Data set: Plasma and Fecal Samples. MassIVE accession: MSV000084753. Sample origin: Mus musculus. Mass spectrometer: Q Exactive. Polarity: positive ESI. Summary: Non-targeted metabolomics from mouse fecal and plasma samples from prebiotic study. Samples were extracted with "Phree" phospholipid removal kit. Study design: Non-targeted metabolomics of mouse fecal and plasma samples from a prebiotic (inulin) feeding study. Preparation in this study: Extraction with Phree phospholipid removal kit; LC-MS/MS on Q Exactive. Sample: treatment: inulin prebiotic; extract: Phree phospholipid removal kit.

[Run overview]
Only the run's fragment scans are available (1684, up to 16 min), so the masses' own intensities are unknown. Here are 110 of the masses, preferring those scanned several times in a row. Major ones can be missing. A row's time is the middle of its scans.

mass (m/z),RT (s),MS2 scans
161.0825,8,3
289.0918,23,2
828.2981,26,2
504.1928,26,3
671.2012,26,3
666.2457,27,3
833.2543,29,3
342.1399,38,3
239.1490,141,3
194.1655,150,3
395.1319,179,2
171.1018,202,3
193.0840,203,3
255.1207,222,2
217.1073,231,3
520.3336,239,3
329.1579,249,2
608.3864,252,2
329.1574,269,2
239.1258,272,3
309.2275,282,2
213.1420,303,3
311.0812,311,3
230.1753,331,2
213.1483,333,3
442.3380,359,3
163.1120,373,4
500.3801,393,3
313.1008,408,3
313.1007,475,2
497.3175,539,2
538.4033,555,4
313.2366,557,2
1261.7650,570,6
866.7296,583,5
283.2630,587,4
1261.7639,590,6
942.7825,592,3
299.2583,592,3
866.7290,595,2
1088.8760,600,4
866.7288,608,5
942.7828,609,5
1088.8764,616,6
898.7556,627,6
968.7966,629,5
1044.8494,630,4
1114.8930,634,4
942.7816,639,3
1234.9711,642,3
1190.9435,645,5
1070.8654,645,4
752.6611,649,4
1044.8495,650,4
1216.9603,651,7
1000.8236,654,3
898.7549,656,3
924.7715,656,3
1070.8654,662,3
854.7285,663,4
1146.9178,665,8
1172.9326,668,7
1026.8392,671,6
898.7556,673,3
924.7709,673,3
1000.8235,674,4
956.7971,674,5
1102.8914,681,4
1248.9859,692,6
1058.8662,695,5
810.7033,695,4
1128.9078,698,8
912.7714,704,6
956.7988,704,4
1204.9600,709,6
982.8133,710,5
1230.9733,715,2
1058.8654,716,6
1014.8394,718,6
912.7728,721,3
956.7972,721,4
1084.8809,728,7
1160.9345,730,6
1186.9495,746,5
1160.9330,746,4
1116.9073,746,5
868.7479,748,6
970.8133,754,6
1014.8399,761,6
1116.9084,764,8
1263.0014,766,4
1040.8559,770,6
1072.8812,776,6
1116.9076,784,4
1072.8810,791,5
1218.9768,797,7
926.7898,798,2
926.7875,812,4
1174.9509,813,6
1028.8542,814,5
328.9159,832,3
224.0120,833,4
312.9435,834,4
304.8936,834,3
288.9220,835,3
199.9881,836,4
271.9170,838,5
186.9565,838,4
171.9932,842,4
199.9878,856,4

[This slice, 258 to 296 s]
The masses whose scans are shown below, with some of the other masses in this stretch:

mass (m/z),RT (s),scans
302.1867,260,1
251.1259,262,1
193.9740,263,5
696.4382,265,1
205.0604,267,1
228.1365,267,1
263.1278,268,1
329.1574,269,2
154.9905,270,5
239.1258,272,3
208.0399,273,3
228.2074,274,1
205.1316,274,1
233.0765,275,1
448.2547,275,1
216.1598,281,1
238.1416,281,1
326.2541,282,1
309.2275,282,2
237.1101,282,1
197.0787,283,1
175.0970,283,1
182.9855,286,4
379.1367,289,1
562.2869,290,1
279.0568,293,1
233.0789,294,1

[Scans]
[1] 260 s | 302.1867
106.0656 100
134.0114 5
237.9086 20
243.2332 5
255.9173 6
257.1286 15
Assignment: Best ion formula, uncertain: C17H24N3O2+. Confidence 0.58.
Assigned peaks: 106.0656: C7H8N+; 257.1286: C15H17N2O2+ (C2H7N lost)

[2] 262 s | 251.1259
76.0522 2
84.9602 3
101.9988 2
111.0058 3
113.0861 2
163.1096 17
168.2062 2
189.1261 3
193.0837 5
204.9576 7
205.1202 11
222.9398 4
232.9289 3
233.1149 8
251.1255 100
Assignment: C12H20NaO4+; most likely C12H20O4 as [M+Na]+. No structure assigned. Confidence 0.91.
Assigned peaks: 111.0058: C3H4NaO3+; 163.1096: C9H16NaO+ (C3H4O3 lost); 189.1261: C11H18NaO+ (CH2O3 lost); 193.0837: C9H14NaO3+ (C3H6O lost); 205.1202: C11H18NaO2+ (CH2O2 lost); 233.1149: C12H18NaO3+ (H2O lost); 251.1255: precursor

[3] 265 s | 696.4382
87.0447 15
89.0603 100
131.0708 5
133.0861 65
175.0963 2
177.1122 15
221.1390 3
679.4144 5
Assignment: [M+NH4]+ of C30H62O16, probably HO-PEG15-OH, OCCOCCOCCOCCOCCOCCOCCOCCOCCOCCOCCOCCOCCOCCOCCO. Confidence 0.89. Class: Organooxygen compounds.
Assigned peaks: 87.0447: C4H7O2+; 89.0603: C4H9O2+ (*CCOCCO); 131.0708: C6H11O3+; 133.0861: C6H13O3+ (*CCOCCOCCO); 177.1122: C8H17O4+ (*CCOCCOCCOCCO)
Structure candidates for C30H62O16 [M+NH4]+, most likely first: 0.89 HO-PEG15-OH, OCCOCCOCCOCCOCCOCCOCCOCCOCCOCCOCCOCCOCCOCCOCCO; 0.11 not listed

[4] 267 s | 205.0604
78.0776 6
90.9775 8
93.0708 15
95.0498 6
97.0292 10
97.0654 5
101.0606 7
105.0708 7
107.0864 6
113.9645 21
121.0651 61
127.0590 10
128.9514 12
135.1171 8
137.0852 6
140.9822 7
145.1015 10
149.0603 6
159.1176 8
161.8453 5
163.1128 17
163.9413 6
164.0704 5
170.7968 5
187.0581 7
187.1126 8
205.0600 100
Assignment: Ion formula C6H15NaO4P+; adduct and structure open. This ion alone may not settle the call.

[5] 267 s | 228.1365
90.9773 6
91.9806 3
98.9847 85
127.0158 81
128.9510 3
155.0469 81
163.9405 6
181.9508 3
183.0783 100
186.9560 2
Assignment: C8H23NO4P+; most likely C8H19O4P as [M+NH4]+. No structure assigned. Confidence 0.97. Class: Organic phosphoric acids and derivatives.
Assigned peaks: 98.9847: H4O4P+; 127.0158: C2H8O4P+; 155.0469: C4H12O4P+ (C4H11N lost); 183.0783: C6H16O4P+ (C2H7N lost)
Structure candidates for C8H19O4P [M+NH4]+, most likely first: 0.40 butyl diethyl phosphate, CCCCOP(=O)(OCC)OCC; 0.03 diethyl 2-methylpropyl phosphate, CCOP(=O)(OCC)OCC(C)C; 0.57 not listed

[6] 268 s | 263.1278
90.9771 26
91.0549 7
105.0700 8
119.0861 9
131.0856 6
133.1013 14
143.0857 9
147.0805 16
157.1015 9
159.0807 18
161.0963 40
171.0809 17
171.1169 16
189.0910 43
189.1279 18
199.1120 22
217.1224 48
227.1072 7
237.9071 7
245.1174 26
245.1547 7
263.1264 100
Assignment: Formula C15H18O4, ion [M+H]+. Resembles 9-(hydroxymethyl)-3,6-dimethyl-3,3a,4,5,9a,9b-hexahydroazuleno[4,5-b]furan-2,7-dione (CC1=C2C(=O)C=C(CO)C2C2OC(=O)C(C)C2CC1) but not peak for peak; possibly an isomer. Compound class: Organoheterocyclic compounds / Lactones.
Assigned peaks: 105.0700: C8H9+; 119.0861: C9H11+; 131.0856: C10H11+; 133.1013: C10H13+; 143.0857: C11H11+; 147.0805: C10H11O+; 157.1015: C12H13+; 159.0807: C11H11O+; 161.0963: C11H13O+; 171.0809: C12H11O+ (C3H8O3 lost); 171.1169: C13H15+ (C2H4O4 lost); 189.0910: C12H13O2+ (C3H6O2 lost); 189.1279: C13H17O+ (C2H2O3 lost); 199.1120: C14H15O+ (CH2O2 + H2O lost); 217.1224: C14H17O2+ (CH2O2 lost); 227.1072: C15H15O2+ (2 H2O lost); 245.1174: C15H17O3+ (H2O lost); 263.1264: precursor

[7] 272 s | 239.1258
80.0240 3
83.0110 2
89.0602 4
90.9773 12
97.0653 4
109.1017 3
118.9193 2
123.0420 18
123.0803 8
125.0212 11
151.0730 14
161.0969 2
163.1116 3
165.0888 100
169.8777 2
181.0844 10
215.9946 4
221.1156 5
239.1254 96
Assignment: C11H20NaO4+; most likely C11H20O4 as [M+Na]+. No structure assigned. Confidence 0.81.
Assigned peaks: 123.0420: C5H8NaO2+; 123.0803: C8H11O+; 125.0212: C4H6NaO3+; 151.0730: C7H12NaO2+ (C4H8O2 lost); 165.0888: C8H14NaO2+ (C3H6O2 lost); 181.0844: C8H14NaO3+ (C3H6O lost); 221.1156: C11H18NaO3+ (H2O lost); 239.1254: precursor

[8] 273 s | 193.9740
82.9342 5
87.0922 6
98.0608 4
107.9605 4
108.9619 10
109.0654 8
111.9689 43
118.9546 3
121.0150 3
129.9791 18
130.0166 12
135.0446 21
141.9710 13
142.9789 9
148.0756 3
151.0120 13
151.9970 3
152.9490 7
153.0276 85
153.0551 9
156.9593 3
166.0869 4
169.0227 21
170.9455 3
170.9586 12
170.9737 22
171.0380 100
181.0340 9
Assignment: No confident formula. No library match.

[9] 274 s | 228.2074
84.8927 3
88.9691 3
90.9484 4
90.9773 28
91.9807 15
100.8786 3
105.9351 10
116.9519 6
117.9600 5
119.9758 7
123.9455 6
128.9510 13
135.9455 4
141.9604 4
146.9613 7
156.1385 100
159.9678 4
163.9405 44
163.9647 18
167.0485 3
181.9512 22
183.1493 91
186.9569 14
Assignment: Likely inorganic or metal-containing ion. This scan alone may not settle the call. Confidence 0.78.

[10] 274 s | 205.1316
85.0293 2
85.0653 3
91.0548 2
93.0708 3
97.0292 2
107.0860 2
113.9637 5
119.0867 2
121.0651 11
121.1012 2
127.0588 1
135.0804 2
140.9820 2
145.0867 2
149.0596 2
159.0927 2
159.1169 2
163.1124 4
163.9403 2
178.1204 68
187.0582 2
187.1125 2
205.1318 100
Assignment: Ion formula C10H18N2NaO+; adduct and structure open. This scan alone may not settle the call. Confidence 0.93.
Assigned peaks: 85.0653: C5H9O+; 93.0708: C7H9+; 121.0651: C8H9O+; 178.1204: C9H17NNaO+ (HCN lost); 205.1318: precursor

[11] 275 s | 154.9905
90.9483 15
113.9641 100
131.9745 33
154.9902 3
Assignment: Likely inorganic or metal-containing ion. Confidence 0.80.

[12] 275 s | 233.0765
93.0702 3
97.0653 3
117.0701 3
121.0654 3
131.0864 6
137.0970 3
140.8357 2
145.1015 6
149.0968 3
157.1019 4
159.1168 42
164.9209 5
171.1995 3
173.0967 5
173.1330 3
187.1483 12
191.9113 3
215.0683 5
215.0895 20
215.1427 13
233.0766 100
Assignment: Fragments with one fitting formula: 157.1019 C12H13+, 145.1015 C11H13+, 121.0654 C8H9O+, 93.0702 C7H9+. No confident formula. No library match.

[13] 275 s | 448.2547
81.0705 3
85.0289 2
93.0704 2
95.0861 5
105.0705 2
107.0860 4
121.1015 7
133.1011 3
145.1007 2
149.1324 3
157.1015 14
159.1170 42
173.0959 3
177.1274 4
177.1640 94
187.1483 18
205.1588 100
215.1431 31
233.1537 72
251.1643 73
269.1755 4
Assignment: C21H38NO9+; most likely C21H34O9 as [M+NH4]+. No structure assigned. Confidence 0.98. Class: Prenol lipids.
Assigned peaks: 95.0861: C7H11+; 107.0860: C8H11+; 121.1015: C9H13+; 157.1015: C12H13+; 159.1170: C12H15+; 177.1274: C12H17O+; 177.1640: C13H21+; 187.1483: C14H19+; 205.1588: C14H21O+; 215.1431: C15H19O+; 233.1537: C15H21O2+; 251.1643: C15H23O3+

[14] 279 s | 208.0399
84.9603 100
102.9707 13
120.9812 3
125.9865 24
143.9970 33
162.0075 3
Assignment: Likely calcium adduct ion: CaC7H10N3O2+. Confidence 0.80.

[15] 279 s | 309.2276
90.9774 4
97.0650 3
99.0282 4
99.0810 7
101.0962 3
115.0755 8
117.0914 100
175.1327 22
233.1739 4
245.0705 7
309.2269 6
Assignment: Ion formula C15H33O6+; adduct and structure open. Confidence 1.00. Class: Organooxygen compounds.
Assigned peaks: 99.0810: C6H11O+; 115.0755: C6H11O2+; 117.0914: C6H13O2+; 175.1327: C9H19O3+; 309.2269: precursor

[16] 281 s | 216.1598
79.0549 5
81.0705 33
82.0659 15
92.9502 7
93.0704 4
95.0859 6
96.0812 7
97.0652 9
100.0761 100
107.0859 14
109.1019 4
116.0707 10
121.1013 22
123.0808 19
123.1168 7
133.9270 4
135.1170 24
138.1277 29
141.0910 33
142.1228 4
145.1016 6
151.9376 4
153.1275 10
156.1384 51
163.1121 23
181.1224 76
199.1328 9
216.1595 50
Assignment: Ion formula C11H22NO3+; adduct and structure open. Confidence 0.99.
Assigned peaks: 79.0549: C6H7+; 81.0705: C6H9+; 82.0659: C5H8N+; 93.0704: C7H9+; 95.0859: C7H11+; 96.0812: C6H10N+; 97.0652: C6H9O+; 100.0761: C5H10NO+; 107.0859: C8H11+; 109.1019: C8H13+; 116.0707: C5H10NO2+; 121.1013: C9H13+; 123.0808: C8H11O+; 123.1168: C9H15+ (C2H7NO3 lost); 135.1170: C10H15+; 138.1277: C9H16N+ (C2H6O3 lost); 141.0910: C8H13O2+ (C3H9NO lost); 145.1016: C11H13+; 153.1275: C10H17O+ (CH5NO2 lost); 156.1384: C9H18NO+ (C2H4O2 lost); 163.1121: C11H15O+ (2 H2O + NH3 lost); 181.1224: C11H17O2+ (H2O + NH3 lost); 199.1328: C11H19O3+ (NH3 lost); 216.1595: precursor

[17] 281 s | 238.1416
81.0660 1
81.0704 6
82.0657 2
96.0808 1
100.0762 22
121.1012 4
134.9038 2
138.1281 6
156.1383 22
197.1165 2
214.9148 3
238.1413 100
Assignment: Ion formula C11H21NNaO3+; adduct and structure open. This ion alone may not settle the call. Confidence 0.97.
Assigned peaks: 81.0704: C6H9+; 82.0657: C5H8N+; 96.0808: C6H10N+; 100.0762: C5H10NO+; 121.1012: C9H13+; 138.1281: C9H16N+; 156.1383: C9H18NO+ (C2H3NaO2 lost); 238.1413: precursor

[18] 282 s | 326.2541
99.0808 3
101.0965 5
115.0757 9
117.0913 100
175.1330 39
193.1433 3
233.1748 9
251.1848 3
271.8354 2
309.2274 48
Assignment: Tentatively PPG (5), CC(O)COC(C)COC(C)COC(C)COC(C)CO or a related isomer (C15H32O6, [M+NH4]+). Confidence 0.57. Class: Organooxygen compounds.
Assigned peaks: 101.0965: C6H13O+; 115.0757: C6H11O2+; 117.0913: C6H13O2+; 175.1330: C9H19O3+; 233.1748: C12H25O4+; 309.2274: C15H33O6+ (NH3 lost)
Structure candidates for C15H32O6 [M+NH4]+, most likely first: 0.33 PPG (5), CC(O)COC(C)COC(C)COC(C)COC(C)CO; 0.22 OCCCOCCCOCCCOCCCOCCCO; 0.06 CC(O)COCC(C)OCC(C)OCC(C)OCC(C)O (in silico); 0.04 CC(O)COC(C)COCC(C)OCC(C)OCC(C)O; 0.03 CC(O)COCC(C)OC(C)COCC(C)OC(C)CO; 0.32 not listed

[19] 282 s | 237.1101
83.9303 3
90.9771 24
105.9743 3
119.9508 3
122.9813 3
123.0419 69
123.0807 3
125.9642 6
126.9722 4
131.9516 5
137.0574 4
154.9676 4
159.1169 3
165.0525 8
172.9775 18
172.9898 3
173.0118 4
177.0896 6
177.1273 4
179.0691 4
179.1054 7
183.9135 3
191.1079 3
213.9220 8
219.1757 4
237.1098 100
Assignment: Best ion formula, uncertain: C11H18NaO4+. This ion alone may not settle the call. Confidence 0.74.
Assigned peaks: 123.0419: C5H8NaO2+; 123.0807: C8H11O+; 137.0574: C6H10NaO2+; 165.0525: C7H10NaO3+ (C4H8O lost); 177.0896: C9H14NaO2+ (C2H4O2 lost); 179.0691: C8H12NaO3+ (C3H6O lost); 179.1054: C9H16NaO2+ (C2H2O2 lost); 237.1098: precursor

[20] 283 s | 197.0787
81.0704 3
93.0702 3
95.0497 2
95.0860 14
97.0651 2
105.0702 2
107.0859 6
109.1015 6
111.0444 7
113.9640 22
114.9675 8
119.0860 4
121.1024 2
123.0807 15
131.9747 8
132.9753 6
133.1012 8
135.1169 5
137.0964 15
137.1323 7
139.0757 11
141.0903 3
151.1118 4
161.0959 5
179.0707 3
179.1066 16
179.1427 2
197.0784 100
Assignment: Best ion formula, uncertain: C8H14NaO4+.

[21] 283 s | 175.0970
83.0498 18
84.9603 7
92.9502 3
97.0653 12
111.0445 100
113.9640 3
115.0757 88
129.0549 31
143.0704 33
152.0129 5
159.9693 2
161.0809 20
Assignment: [M+H]+ of C8H14O4, probably Dimethyl adipate, COC(=O)CCCCC(=O)OC. Confidence 0.75. Class: Fatty Acyls.
Assigned peaks: 83.0498: C5H7O+ (C3H8O3 lost); 97.0653: C6H9O+ (C2H6O3 lost); 111.0445: C6H7O2+; 115.0757: C6H11O2+ (*CCCCC(=O)OC); 129.0549: C6H9O3+ (C2H6O lost); 143.0704: C7H11O3+ (CH4O lost); 161.0809: C7H13O4+ (CH2 lost)
Structure candidates for C8H14O4 [M+H]+, most likely first: 0.75 Dimethyl adipate, COC(=O)CCCCC(=O)OC; 0.25 not listed

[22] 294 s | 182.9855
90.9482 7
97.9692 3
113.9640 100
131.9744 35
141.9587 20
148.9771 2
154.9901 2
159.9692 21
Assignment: Likely inorganic or metal-containing ion. Confidence 0.80.

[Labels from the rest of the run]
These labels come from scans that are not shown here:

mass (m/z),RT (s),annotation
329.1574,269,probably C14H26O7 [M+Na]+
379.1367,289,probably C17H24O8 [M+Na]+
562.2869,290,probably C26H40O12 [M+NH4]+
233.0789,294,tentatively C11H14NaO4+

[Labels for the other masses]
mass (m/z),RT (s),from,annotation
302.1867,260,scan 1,tentatively C17H24N3O2+
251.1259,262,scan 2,probably C12H20O4 [M+Na]+
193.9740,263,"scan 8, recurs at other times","not assigned (perhaps background, or a peak's tail)"
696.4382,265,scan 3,"likely HO-PEG15-OH, C30H62O16 [M+NH4]+, usually a lab contaminant"
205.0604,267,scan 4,probably C6H15NaO4P+
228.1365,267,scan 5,probably C8H19O4P [M+NH4]+
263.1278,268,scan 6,"tentatively 9-(hydroxymethyl)-3,6-dimethyl-3,3a,4,5,9a,9b-hexahydroazuleno[4,5-b]furan-2,7-dione or an isomer, C15H18O4 [M+H]+"
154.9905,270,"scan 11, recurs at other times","probably an inorganic or metal-containing ion (perhaps background, or a peak's tail)"
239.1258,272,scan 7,probably C11H20O4 [M+Na]+
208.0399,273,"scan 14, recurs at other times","probably a calcium adduct ion (perhaps background, or a peak's tail)"
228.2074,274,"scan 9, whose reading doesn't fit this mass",not assigned
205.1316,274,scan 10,probably C10H18N2NaO+
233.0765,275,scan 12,not assigned
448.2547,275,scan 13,probably C21H34O9 [M+NH4]+
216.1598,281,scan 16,C11H22NO3+
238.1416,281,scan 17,probably C11H21NNaO3+
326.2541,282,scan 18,"tentatively PPG (5) or an isomer, C15H32O6 [M+NH4]+, usually a lab contaminant"
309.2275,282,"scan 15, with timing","probably [M+H]+ of the molecule that gives 326.2541 (tentatively PPG (5) or an isomer), usually a lab contaminant"
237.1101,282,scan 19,tentatively C11H18NaO4+
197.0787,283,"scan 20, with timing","probably [M+Na]+ of the molecule that gives 175.0970 (likely Dimethyl adipate), usually a lab contaminant"
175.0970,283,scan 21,"likely Dimethyl adipate, C8H14O4 [M+H]+, usually a lab contaminant"
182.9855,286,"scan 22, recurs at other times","probably an inorganic or metal-containing ion (perhaps background, or a peak's tail)"
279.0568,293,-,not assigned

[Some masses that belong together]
- At 282 s, 2 masses probably come from one molecule, tentatively PPG (5) or an isomer (C15H32O6), usually a lab contaminant: 326.2541 [M+NH4]+ and 309.2275 [M+H]+.
- At 283 s, 2 masses probably come from one molecule, likely Dimethyl adipate (C8H14O4), usually a lab contaminant: 175.0970 [M+H]+ and 197.0787 [M+Na]+.